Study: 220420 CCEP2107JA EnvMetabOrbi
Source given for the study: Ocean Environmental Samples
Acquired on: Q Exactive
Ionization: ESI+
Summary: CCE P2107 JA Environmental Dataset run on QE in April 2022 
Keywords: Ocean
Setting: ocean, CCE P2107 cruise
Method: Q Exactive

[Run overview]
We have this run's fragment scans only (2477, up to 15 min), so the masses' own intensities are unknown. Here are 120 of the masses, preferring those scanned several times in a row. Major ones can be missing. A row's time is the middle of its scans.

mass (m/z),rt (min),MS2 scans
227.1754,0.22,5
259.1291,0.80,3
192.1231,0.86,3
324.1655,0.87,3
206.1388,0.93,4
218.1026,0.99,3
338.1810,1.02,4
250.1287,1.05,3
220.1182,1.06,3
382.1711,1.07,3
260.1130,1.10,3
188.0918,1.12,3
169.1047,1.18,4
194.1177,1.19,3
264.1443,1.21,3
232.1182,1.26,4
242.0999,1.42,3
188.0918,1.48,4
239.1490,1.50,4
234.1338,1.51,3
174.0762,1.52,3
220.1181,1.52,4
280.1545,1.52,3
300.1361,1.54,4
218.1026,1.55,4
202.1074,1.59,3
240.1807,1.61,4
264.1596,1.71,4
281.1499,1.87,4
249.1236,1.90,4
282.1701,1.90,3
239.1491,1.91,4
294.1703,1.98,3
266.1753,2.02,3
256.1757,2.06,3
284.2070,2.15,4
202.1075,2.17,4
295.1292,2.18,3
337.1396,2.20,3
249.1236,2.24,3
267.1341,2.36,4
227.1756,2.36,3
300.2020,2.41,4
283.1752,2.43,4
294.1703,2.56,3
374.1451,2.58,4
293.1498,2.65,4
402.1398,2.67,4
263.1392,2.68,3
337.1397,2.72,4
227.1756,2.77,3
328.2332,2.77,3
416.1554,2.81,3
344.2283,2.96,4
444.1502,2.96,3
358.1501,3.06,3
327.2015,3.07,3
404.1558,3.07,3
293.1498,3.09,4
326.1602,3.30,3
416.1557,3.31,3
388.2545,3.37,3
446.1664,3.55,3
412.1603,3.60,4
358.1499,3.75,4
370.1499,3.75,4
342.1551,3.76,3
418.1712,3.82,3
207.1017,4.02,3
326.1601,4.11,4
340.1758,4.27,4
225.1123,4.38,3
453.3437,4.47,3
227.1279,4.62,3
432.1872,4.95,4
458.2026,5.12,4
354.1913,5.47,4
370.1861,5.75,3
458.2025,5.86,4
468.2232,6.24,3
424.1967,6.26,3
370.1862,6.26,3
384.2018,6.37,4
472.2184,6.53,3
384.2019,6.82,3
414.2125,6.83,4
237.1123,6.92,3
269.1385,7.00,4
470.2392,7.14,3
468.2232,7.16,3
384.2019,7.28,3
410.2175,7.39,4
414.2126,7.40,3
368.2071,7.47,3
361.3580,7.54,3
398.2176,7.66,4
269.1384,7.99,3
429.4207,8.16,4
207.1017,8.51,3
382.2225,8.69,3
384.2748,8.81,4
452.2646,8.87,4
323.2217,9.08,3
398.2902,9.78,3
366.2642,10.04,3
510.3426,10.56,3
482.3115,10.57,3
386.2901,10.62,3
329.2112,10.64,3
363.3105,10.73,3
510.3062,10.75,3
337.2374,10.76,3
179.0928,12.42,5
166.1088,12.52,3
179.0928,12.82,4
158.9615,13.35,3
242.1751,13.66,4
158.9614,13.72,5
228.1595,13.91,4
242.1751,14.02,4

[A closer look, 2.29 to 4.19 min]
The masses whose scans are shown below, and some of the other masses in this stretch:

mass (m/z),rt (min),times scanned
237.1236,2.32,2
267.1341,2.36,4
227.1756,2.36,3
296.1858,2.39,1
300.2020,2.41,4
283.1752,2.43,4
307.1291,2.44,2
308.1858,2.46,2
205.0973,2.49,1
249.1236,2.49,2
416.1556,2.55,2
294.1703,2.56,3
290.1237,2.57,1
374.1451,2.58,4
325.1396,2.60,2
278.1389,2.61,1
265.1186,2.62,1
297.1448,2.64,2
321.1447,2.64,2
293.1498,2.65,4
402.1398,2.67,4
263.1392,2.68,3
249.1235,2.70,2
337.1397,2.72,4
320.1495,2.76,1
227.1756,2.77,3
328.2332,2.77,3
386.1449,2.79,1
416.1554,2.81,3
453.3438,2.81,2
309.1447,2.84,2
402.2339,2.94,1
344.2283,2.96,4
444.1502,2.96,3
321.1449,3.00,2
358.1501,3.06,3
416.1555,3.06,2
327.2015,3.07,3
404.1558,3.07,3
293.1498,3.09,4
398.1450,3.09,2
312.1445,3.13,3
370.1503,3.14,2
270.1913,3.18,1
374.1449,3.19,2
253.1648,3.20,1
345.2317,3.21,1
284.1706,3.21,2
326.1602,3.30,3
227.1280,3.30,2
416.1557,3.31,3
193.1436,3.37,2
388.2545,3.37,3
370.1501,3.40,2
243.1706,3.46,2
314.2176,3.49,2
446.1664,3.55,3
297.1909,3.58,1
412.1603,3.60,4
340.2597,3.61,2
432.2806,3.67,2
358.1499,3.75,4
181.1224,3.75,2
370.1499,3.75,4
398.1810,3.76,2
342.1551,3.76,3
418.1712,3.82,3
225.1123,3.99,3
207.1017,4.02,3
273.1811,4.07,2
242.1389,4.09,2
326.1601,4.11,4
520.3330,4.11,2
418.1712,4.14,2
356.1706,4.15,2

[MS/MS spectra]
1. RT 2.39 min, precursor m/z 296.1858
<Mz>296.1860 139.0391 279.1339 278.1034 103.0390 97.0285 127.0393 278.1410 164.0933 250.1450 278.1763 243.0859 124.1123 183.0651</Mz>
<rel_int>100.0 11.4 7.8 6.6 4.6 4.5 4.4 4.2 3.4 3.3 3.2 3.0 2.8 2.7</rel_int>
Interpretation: Tentative composition C16H26NO4+. This spectrum alone may not be enough to confirm it. (p = 0.65).
Peak formulas, by exact mass:
- 97.0285 = C5H5O2+
- 103.0390 = C4H7O3+
- 124.1123 = C8H14N+
- 127.0393 = C6H7O3+
- 139.0391 = C7H7O3+
- 183.0651 = C9H11O4+
- 296.1860 = precursor

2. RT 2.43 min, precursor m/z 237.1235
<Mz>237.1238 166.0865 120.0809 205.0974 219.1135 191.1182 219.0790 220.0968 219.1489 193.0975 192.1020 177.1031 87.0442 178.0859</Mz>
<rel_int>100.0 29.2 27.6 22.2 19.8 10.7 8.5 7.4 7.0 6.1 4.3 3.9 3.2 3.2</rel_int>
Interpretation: Ion formula C12H17N2O3+; adduct and structure open. (p = 1.00).
Peak formulas, by exact mass:
- 87.0442 = C4H7O2+
- 120.0809 = C8H10N+
- 166.0865 = C9H12NO2+
- 177.1031 = C10H13N2O+
- 178.0859 = C10H12NO2+
- 191.1182 = C11H15N2O+
- 192.1020 = C11H14NO2+
- 193.0975 = C10H13N2O2+
- 205.0974 = C11H13N2O2+
- 219.1135 = C12H15N2O2+
- 220.0968 = C12H14NO3+
- 237.1238 = precursor

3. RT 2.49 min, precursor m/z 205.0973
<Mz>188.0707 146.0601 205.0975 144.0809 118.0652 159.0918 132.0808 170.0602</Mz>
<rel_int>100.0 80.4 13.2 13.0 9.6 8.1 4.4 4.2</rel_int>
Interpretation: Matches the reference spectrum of Tryptophan. Formula C11H12N2O2, ion [M+H]+, structure NC(Cc1c[nH]c2ccccc12)C(=O)O. Ambiguous: O=C(O)CNCc1c[nH]c2ccccc12 fits too.
Peak formulas, by exact mass:
- 118.0652 = C8H8N+
- 132.0808 = C9H10N+
- 144.0809 = C10H10N+
- 146.0601 = C9H8NO+
- 159.0918 = C10H11N2+
- 170.0602 = C11H8NO+
- 188.0707 = C11H10NO2+
- 205.0975 = precursor

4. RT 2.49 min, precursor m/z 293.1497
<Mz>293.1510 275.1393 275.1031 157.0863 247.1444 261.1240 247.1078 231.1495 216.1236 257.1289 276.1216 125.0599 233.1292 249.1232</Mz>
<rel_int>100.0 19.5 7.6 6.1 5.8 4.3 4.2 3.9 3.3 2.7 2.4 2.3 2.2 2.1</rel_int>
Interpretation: Ion formula C15H21N2O4+; adduct and structure open. (p = 1.00).
Peak formulas, by exact mass:
- 125.0599 = C7H9O2+
- 157.0863 = C8H13O3+
- 216.1236 = C10H18NO4+
- 231.1495 = C14H19N2O+
- 233.1292 = C13H17N2O2+
- 247.1078 = C13H15N2O3+
- 247.1444 = C14H19N2O2+
- 249.1232 = C13H17N2O3+
- 257.1289 = C15H17N2O2+
- 261.1240 = C14H17N2O3+
- 275.1393 = C15H19N2O3+
- 293.1510 = precursor

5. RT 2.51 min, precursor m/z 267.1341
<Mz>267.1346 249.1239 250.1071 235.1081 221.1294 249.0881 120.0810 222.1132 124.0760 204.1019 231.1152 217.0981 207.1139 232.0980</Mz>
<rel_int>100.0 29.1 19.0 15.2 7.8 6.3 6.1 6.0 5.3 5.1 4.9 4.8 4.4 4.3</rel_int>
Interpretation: Ion formula C13H19N2O4+; adduct and structure open. (p = 0.92).
Peak formulas, by exact mass:
- 120.0810 = C8H10N+
- 124.0760 = C7H10NO+
- 204.1019 = C12H14NO2+
- 207.1139 = C11H15N2O2+
- 217.0981 = C12H13N2O2+
- 221.1294 = C12H17N2O2+
- 222.1132 = C12H16NO3+
- 232.0980 = C13H14NO3+
- 235.1081 = C12H15N2O3+
- 249.1239 = C13H17N2O3+
- 250.1071 = C13H16NO4+
- 267.1346 = precursor

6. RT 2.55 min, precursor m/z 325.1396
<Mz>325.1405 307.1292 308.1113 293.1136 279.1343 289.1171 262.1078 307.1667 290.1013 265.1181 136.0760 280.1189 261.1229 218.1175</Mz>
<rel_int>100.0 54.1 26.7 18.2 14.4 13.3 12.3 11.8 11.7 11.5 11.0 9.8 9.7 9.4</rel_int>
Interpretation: Ion formula C15H21N2O6+; adduct and structure open. (p = 0.99).
Peak formulas, by exact mass:
- 136.0760 = C8H10NO+
- 218.1175 = C13H16NO2+
- 261.1229 = C14H17N2O3+
- 262.1078 = C14H16NO4+
- 265.1181 = C13H17N2O4+
- 279.1343 = C14H19N2O4+
- 280.1189 = C14H18NO5+
- 293.1136 = C14H17N2O5+
- 307.1292 = C15H19N2O5+
- 325.1405 = precursor

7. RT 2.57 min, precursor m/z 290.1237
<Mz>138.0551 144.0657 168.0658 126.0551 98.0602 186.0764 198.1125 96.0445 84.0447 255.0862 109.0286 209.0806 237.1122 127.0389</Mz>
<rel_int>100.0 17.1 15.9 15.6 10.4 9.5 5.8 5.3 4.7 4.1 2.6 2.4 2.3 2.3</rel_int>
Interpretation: Ion formula C12H20NO7+; adduct and structure open. (p = 1.00).
Peak formulas, by exact mass:
- 84.0447 = C4H6NO+
- 96.0445 = C5H6NO+
- 98.0602 = C5H8NO+
- 126.0551 = C6H8NO2+
- 138.0551 = C7H8NO2+
- 144.0657 = C6H10NO3+
- 168.0658 = C8H10NO3+
- 186.0764 = C8H12NO4+
- 198.1125 = C10H16NO3+
- 255.0862 = C12H15O6+

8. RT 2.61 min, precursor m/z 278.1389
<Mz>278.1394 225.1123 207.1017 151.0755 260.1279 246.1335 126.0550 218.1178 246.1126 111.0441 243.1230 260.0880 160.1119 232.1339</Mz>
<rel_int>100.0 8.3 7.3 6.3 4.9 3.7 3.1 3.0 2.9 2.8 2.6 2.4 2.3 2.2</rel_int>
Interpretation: Ion formula C15H20NO4+; adduct and structure open. (p = 0.99).
Peak formulas, by exact mass:
- 111.0441 = C6H7O2+
- 126.0550 = C6H8NO2+
- 151.0755 = C9H11O2+
- 160.1119 = C11H14N+
- 207.1017 = C12H15O3+
- 218.1178 = C13H16NO2+
- 225.1123 = C12H17O4+
- 232.1339 = C14H18NO2+
- 246.1126 = C14H16NO3+
- 260.1279 = C15H18NO3+
- 278.1394 = precursor

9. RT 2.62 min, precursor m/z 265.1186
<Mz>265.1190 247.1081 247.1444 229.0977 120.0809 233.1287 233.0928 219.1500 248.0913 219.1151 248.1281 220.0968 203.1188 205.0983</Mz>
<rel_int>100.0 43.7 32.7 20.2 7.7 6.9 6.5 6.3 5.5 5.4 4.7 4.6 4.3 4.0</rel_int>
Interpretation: Ion formula C13H17N2O4+; adduct and structure open. (p = 1.00).
Peak formulas, by exact mass:
- 120.0809 = C8H10N+
- 203.1188 = C12H15N2O+
- 205.0983 = C11H13N2O2+
- 220.0968 = C12H14NO3+
- 229.0977 = C13H13N2O2+
- 233.0928 = C12H13N2O3+
- 247.1081 = C13H15N2O3+
- 248.0913 = C13H14NO4+
- 265.1190 = precursor

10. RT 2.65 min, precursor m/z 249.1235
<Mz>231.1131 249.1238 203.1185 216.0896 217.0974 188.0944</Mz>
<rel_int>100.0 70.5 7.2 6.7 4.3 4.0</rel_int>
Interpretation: Ion formula C13H17N2O3+; adduct and structure open. (p = 1.00).
Peak formulas, by exact mass:
- 203.1185 = C12H15N2O+
- 217.0974 = C12H13N2O2+
- 231.1131 = C13H15N2O2+
- 249.1238 = precursor

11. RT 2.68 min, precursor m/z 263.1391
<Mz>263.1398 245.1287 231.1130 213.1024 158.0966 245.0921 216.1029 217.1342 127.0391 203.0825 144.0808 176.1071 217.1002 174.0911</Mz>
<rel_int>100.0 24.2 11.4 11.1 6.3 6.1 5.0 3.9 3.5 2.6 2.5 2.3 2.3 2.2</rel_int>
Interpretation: Ion formula C14H19N2O3+; adduct and structure open. (p = 1.00).
Peak formulas, by exact mass:
- 127.0391 = C6H7O3+
- 144.0808 = C10H10N+
- 158.0966 = C11H12N+
- 174.0911 = C11H12NO+
- 176.1071 = C11H14NO+
- 203.0825 = C11H11N2O2+
- 213.1024 = C13H13N2O+
- 216.1029 = C13H14NO2+
- 217.1342 = C13H17N2O+
- 231.1130 = C13H15N2O2+
- 245.1287 = C14H17N2O2+
- 263.1398 = precursor

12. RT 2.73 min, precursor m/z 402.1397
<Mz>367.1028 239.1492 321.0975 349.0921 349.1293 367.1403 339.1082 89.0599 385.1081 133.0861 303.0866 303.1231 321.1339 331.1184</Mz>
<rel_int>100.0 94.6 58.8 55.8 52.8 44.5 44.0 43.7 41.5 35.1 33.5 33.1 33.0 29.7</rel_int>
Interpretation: Likely formula C17H20O10 ([M+NH4]+, ion C17H24NO10+). (p = 0.97).
Peak formulas, by exact mass:
- 89.0599 = C4H9O2+
- 303.0866 = C16H15O6+
- 321.0975 = C16H17O7+
- 339.1082 = C16H19O8+
- 349.0921 = C17H17O8+
- 367.1028 = C17H19O9+

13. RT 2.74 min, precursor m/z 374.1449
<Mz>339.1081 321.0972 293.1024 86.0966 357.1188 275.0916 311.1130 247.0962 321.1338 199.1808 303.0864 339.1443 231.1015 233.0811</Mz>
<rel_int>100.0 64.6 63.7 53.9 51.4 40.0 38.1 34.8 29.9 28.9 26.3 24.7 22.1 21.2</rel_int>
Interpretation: Ion formula C16H24NO9+; adduct and structure open. (p = 1.00).
Peak formulas, by exact mass:
- 231.1015 = C14H15O3+
- 233.0811 = C13H13O4+
- 247.0962 = C14H15O4+
- 275.0916 = C15H15O5+
- 293.1024 = C15H17O6+
- 303.0864 = C16H15O6+
- 311.1130 = C15H19O7+
- 321.0972 = C16H17O7+
- 339.1081 = C16H19O8+
- 357.1188 = C16H21O9+

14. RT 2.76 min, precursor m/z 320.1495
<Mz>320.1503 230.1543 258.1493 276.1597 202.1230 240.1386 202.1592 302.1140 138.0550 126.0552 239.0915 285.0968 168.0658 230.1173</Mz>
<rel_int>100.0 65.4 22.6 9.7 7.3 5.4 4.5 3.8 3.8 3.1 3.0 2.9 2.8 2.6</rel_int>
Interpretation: Likely formula C17H21NO5 ([M+H]+, ion C17H22NO5+). (p = 0.87).
Peak formulas, by exact mass:
- 126.0552 = C6H8NO2+
- 138.0550 = C7H8NO2+
- 168.0658 = C8H10NO3+
- 202.1230 = C13H16NO+
- 202.1592 = C14H20N+
- 230.1173 = C14H16NO2+
- 230.1543 = C15H20NO+
- 239.0915 = C12H15O5+
- 240.1386 = C16H18NO+
- 258.1493 = C16H20NO2+
- 276.1597 = C16H22NO3+
- 320.1503 = precursor

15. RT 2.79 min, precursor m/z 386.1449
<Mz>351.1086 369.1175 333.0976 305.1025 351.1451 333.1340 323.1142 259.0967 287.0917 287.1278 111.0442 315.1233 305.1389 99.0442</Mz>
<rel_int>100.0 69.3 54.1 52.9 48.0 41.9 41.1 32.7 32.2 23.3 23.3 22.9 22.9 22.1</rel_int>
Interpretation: Likely formula C17H20O9 ([M+NH4]+, ion C17H24NO9+). (p = 0.94).
Peak formulas, by exact mass:
- 99.0442 = C5H7O2+
- 111.0442 = C6H7O2+
- 259.0967 = C15H15O4+
- 287.0917 = C16H15O5+
- 305.1025 = C16H17O6+
- 333.0976 = C17H17O7+
- 351.1086 = C17H19O8+
- 369.1175 = C17H21O9+

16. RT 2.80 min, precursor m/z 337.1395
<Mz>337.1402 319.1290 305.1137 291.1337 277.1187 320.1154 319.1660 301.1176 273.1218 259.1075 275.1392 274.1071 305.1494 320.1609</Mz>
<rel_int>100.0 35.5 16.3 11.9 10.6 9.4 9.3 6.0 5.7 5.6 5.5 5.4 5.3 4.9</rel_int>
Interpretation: Ion formula C16H21N2O6+; adduct and structure open. (p = 0.99).
Peak formulas, by exact mass:
- 259.1075 = C14H15N2O3+
- 273.1218 = C12H19NO6+•
- 274.1071 = C15H16NO4+
- 275.1392 = C15H19N2O3+
- 277.1187 = C14H17N2O4+
- 291.1337 = C15H19N2O4+
- 305.1137 = C15H17N2O5+
- 319.1290 = C16H19N2O5+
- 337.1402 = precursor

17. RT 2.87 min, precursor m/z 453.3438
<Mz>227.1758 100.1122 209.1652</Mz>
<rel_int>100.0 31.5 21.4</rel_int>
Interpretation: Ion formula C24H45N4O4+; adduct and structure open. (p = 0.91).
Peak formulas, by exact mass:
- 100.1122 = C6H14N+
- 209.1652 = C12H21N2O+
- 227.1758 = C12H23N2O2+

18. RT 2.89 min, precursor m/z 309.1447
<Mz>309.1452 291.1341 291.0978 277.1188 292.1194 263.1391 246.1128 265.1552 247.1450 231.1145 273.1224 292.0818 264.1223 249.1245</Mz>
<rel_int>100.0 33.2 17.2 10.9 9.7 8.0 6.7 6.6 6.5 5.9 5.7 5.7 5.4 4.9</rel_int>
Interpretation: Ion formula C15H21N2O5+; adduct and structure open. (p = 1.00).
Peak formulas, by exact mass:
- 246.1128 = C14H16NO3+
- 247.1450 = C14H19N2O2+
- 249.1245 = C13H17N2O3+
- 263.1391 = C14H19N2O3+
- 265.1552 = C14H21N2O3+
- 277.1188 = C14H17N2O4+
- 291.1341 = C15H19N2O4+
- 309.1452 = precursor

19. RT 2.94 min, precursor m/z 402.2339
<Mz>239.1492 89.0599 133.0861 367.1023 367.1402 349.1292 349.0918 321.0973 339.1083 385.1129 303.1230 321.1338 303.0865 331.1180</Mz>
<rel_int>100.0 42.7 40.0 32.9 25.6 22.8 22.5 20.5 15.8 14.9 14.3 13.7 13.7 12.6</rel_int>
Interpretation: Tentative composition C16H36NO10+. This spectrum alone may not be enough to confirm it. Much of the strong signal is not assigned to this ion.

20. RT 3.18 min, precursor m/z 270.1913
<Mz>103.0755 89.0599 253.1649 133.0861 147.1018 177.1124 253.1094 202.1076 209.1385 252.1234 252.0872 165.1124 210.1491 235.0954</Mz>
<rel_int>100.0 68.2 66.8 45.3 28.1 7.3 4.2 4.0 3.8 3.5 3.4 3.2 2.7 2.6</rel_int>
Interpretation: C11H24O6, seen as [M+NH4]+; assigned to 2,5,8,11,14-Pentaoxahexadecan-16-ol, COCCOCCOCCOCCOCCO. (p = 0.94).
Structure candidates for C11H24O6 [M+NH4]+, most likely first:
- 0.94 2,5,8,11,14-Pentaoxahexadecan-16-ol, COCCOCCOCCOCCOCCO
- 0.06 none of these
Peak formulas, by exact mass:
- 89.0599 = C4H9O2+
- 103.0755 = C5H11O2+
- 147.1018 = C7H15O3+
- 177.1124 = C8H17O4+
- 253.1649 = C11H25O6+

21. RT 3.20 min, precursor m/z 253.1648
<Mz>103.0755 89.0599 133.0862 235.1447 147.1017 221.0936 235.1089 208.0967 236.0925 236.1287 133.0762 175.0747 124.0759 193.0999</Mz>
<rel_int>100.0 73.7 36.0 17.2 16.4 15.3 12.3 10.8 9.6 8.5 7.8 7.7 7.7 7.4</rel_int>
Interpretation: Elutes with scan 20, and together they fit one molecule, C11H24O6, as [M+NH4]+ there and [M+H]+ here. Going by this scan only: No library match. Tentative formulas, best first: C11H25O6+, score 0.41. Low-mass fragments fit 147.1017 C7H15O3+, 133.0762 C8H9N2+, 124.0759 C7H10NO+, 103.0755 C5H11O2+, 89.0599 C4H9O2+. Often a marker: 89.0599 (polyethylene glycol unit); isomers are possible.

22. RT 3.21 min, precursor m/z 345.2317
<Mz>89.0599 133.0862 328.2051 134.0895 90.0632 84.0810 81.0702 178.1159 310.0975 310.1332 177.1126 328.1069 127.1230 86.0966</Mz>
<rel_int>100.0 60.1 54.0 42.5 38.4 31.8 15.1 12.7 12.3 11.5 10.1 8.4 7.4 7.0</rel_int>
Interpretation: Ion formula C14H34NO8+; adduct and structure open. (p = 0.93) Likely class: Organooxygen compounds. What was isolated is the M+1 isotope of that ion.

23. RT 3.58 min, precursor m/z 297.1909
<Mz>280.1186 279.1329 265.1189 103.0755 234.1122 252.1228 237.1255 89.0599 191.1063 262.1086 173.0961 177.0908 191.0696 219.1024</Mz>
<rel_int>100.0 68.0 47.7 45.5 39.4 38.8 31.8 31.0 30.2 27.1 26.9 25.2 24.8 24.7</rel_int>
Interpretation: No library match. Formula: undetermined. Low-mass fragments fit 103.0755 C5H11O2+, 89.0599 C4H9O2+. Often a marker: 89.0599 (polyethylene glycol unit); isomers are possible.

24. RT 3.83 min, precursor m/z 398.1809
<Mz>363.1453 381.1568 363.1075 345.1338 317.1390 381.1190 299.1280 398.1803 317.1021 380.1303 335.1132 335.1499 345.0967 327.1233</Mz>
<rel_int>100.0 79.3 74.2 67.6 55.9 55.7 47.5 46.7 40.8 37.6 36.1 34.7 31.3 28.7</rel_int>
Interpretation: Likely formula C19H24O8 ([M+NH4]+, ion C19H28NO8+). (p = 0.97).
Peak formulas, by exact mass:
- 299.1280 = C18H19O4+
- 317.1021 = C17H17O6+
- 317.1390 = C18H21O5+
- 327.1233 = C19H19O5+
- 335.1132 = C17H19O7+
- 335.1499 = C18H23O6+
- 345.1338 = C19H21O6+
- 398.1803 = precursor

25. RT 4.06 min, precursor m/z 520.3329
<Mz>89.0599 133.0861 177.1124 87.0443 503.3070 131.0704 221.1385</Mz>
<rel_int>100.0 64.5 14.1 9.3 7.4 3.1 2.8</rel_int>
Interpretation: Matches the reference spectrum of undecaethylene glycol. Formula C22H46O12, ion [M+NH4]+, structure C(O)COCCOCCOCCOCCOCCOCCOCCOCCOCCOCCO.
Peak formulas, by exact mass:
- 87.0443 = C4H7O2+
- 89.0599 = C4H9O2+
- 131.0704 = C6H11O3+
- 177.1124 = C8H17O4+
- 221.1385 = C10H21O5+
- 503.3070 = C22H47O12+

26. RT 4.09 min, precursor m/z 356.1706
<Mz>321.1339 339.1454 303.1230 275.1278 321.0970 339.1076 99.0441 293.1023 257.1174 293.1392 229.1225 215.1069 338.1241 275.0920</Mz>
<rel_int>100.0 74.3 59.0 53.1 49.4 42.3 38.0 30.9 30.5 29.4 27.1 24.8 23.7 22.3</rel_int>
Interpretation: Likely formula C17H22O7 ([M+NH4]+, ion C17H26NO7+). (p = 0.99).
Peak formulas, by exact mass:
- 99.0441 = C5H7O2+
- 215.1069 = C14H15O2+
- 229.1225 = C15H17O2+
- 257.1174 = C16H17O3+
- 275.0920 = C15H15O5+
- 275.1278 = C16H19O4+
- 293.1023 = C15H17O6+
- 293.1392 = C16H21O5+
- 303.1230 = C17H19O5+
- 321.1339 = C17H21O6+

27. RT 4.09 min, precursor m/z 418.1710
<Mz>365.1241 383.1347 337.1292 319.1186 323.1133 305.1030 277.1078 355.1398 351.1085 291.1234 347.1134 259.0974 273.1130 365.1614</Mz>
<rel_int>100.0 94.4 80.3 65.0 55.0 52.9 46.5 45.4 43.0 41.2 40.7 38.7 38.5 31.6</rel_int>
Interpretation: Likely formula C18H24O10 ([M+NH4]+, ion C18H28NO10+). (p = 0.96).
Peak formulas, by exact mass:
- 259.0974 = C15H15O4+
- 273.1130 = C16H17O4+
- 277.1078 = C15H17O5+
- 291.1234 = C16H19O5+
- 305.1030 = C16H17O6+
- 319.1186 = C17H19O6+
- 323.1133 = C16H19O7+
- 337.1292 = C17H21O7+
- 347.1134 = C18H19O7+
- 351.1085 = C17H19O8+
- 355.1398 = C17H23O8+
- 365.1241 = C18H21O8+
- 383.1347 = C18H23O9+

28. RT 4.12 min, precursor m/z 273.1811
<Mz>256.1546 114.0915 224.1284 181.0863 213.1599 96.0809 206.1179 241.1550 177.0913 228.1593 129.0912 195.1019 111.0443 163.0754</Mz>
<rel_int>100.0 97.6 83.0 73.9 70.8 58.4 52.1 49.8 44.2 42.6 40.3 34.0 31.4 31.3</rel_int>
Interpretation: Likely formula C13H24N2O4 ([M+H]+, ion C13H25N2O4+). (p = 0.95).
Peak formulas, by exact mass:
- 96.0809 = C6H10N+
- 111.0443 = C6H7O2+
- 114.0915 = C6H12NO+
- 129.0912 = C7H13O2+
- 163.0754 = C10H11O2+
- 177.0913 = C11H13O2+
- 181.0863 = C10H13O3+
- 195.1019 = C11H15O3+
- 206.1179 = C12H16NO2+
- 213.1599 = C11H21N2O2+
- 224.1284 = C12H18NO3+
- 228.1593 = C12H22NO3+
- 241.1550 = C12H21N2O3+
- 256.1546 = C13H22NO4+

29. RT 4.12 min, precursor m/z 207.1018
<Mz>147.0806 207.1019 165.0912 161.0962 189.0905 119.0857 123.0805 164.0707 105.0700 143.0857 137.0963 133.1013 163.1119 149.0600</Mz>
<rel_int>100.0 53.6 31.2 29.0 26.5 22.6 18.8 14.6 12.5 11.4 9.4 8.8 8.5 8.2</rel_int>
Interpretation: Ion formula C12H15O3+; adduct and structure open. (p = 1.00).
Peak formulas, by exact mass:
- 105.0700 = C8H9+
- 119.0857 = C9H11+
- 123.0805 = C8H11O+
- 137.0963 = C9H13O+
- 143.0857 = C11H11+
- 147.0806 = C10H11O+
- 149.0600 = C9H9O2+
- 161.0962 = C11H13O+
- 163.1119 = C11H15O+
- 165.0912 = C10H13O2+
- 189.0905 = C12H13O2+
- 207.1019 = precursor

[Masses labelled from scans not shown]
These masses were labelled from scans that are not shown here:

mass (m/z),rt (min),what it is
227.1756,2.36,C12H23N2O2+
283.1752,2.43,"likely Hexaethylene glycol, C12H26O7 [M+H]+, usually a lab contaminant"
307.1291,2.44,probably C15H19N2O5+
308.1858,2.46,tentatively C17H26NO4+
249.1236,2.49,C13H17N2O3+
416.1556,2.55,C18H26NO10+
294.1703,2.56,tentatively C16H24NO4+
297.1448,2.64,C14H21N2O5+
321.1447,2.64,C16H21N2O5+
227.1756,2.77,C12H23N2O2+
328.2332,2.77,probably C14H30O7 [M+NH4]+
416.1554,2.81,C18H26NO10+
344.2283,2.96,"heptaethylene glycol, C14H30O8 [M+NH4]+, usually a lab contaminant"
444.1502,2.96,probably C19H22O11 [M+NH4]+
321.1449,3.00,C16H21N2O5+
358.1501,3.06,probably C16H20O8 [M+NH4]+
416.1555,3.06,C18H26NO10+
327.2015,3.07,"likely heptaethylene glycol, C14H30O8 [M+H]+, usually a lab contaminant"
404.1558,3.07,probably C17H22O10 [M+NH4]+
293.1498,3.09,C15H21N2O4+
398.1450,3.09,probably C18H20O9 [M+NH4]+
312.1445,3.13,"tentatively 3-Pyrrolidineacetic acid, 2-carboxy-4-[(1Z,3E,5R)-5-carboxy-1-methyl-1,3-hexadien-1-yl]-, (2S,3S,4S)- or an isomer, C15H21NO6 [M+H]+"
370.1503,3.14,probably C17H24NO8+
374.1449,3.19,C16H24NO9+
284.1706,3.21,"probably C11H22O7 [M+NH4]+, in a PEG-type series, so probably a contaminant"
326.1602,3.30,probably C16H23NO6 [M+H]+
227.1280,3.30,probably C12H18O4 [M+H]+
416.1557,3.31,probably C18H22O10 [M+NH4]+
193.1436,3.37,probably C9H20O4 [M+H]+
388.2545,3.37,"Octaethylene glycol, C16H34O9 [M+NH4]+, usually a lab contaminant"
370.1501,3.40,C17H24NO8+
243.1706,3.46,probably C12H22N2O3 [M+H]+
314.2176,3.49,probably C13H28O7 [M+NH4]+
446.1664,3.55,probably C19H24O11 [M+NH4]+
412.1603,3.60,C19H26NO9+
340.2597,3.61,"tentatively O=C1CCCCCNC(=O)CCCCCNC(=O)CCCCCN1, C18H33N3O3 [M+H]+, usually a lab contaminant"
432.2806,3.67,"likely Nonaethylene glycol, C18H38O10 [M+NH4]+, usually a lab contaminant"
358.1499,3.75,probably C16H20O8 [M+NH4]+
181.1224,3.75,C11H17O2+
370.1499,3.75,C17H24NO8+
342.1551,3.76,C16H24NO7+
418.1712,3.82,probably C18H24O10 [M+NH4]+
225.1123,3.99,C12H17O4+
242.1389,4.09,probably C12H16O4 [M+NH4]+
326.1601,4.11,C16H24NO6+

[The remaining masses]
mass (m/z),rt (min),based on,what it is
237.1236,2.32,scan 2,C12H17N2O3+
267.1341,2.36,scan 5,C13H19N2O4+
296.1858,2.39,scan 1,tentatively C16H26NO4+
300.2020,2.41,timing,"probably [M+NH4]+ of the molecule that gives 283.1752 (likely Hexaethylene glycol), usually a lab contaminant"
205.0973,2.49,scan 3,"putatively Tryptophan or an isomer, C11H12N2O2 [M+H]+"
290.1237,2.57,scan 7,C12H20NO7+
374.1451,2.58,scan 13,C16H24NO9+
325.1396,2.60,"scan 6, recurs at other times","C15H21N2O6+ (perhaps background, or a peak's tail)"
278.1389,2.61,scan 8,C15H20NO4+
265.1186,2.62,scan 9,C13H17N2O4+
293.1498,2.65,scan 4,C15H21N2O4+
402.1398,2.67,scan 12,probably C17H20O10 [M+NH4]+
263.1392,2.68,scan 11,C14H19N2O3+
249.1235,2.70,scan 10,C13H17N2O3+
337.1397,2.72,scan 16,C16H21N2O6+
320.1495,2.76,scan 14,probably C17H21NO5 [M+H]+
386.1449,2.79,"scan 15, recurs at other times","probably C17H20O9 [M+NH4]+ (perhaps background, or a peak's tail)"
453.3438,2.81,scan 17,C24H45N4O4+
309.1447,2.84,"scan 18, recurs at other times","C15H21N2O5+ (perhaps background, or a peak's tail)"
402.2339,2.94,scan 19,tentatively C16H36NO10+ (the spectrum may be mixed)
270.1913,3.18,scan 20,"2,5,8,11,14-Pentaoxahexadecan-16-ol, C11H24O6 [M+NH4]+, usually a lab contaminant"
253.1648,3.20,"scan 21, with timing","probably [M+H]+ of the molecule that gives 270.1913 (2,5,8,11,14-Pentaoxahexadecan-16-ol), usually a lab contaminant"
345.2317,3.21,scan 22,perhaps an isotope peak of C14H34NO8+
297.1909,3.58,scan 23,unknown
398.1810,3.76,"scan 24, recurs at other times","probably C19H24O8 [M+NH4]+ (perhaps background, or a peak's tail)"
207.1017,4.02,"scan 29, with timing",probably [M+H-H2O]+ of the molecule that gives 242.1389 (C12H16O4)
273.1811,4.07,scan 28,probably C13H24N2O4 [M+H]+
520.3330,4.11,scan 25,"putatively undecaethylene glycol, C22H46O12 [M+NH4]+, usually a lab contaminant"
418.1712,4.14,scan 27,probably C18H24O10 [M+NH4]+
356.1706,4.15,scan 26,probably C17H22O7 [M+NH4]+

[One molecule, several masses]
- At 2.43 min, 2 masses probably come from one molecule, likely Hexaethylene glycol (C12H26O7), usually a lab contaminant: 283.1752 [M+H]+ and 300.2020 [M+NH4]+.
- At 3.18 min, 2 masses probably come from one molecule, 2,5,8,11,14-Pentaoxahexadecan-16-ol (C11H24O6), usually a lab contaminant: 270.1913 [M+NH4]+ and 253.1648 [M+H]+.
- At 4.09 min, 2 masses probably come from one molecule, C12H16O4: 242.1389 [M+NH4]+ and 207.1017 [M+H-H2O]+.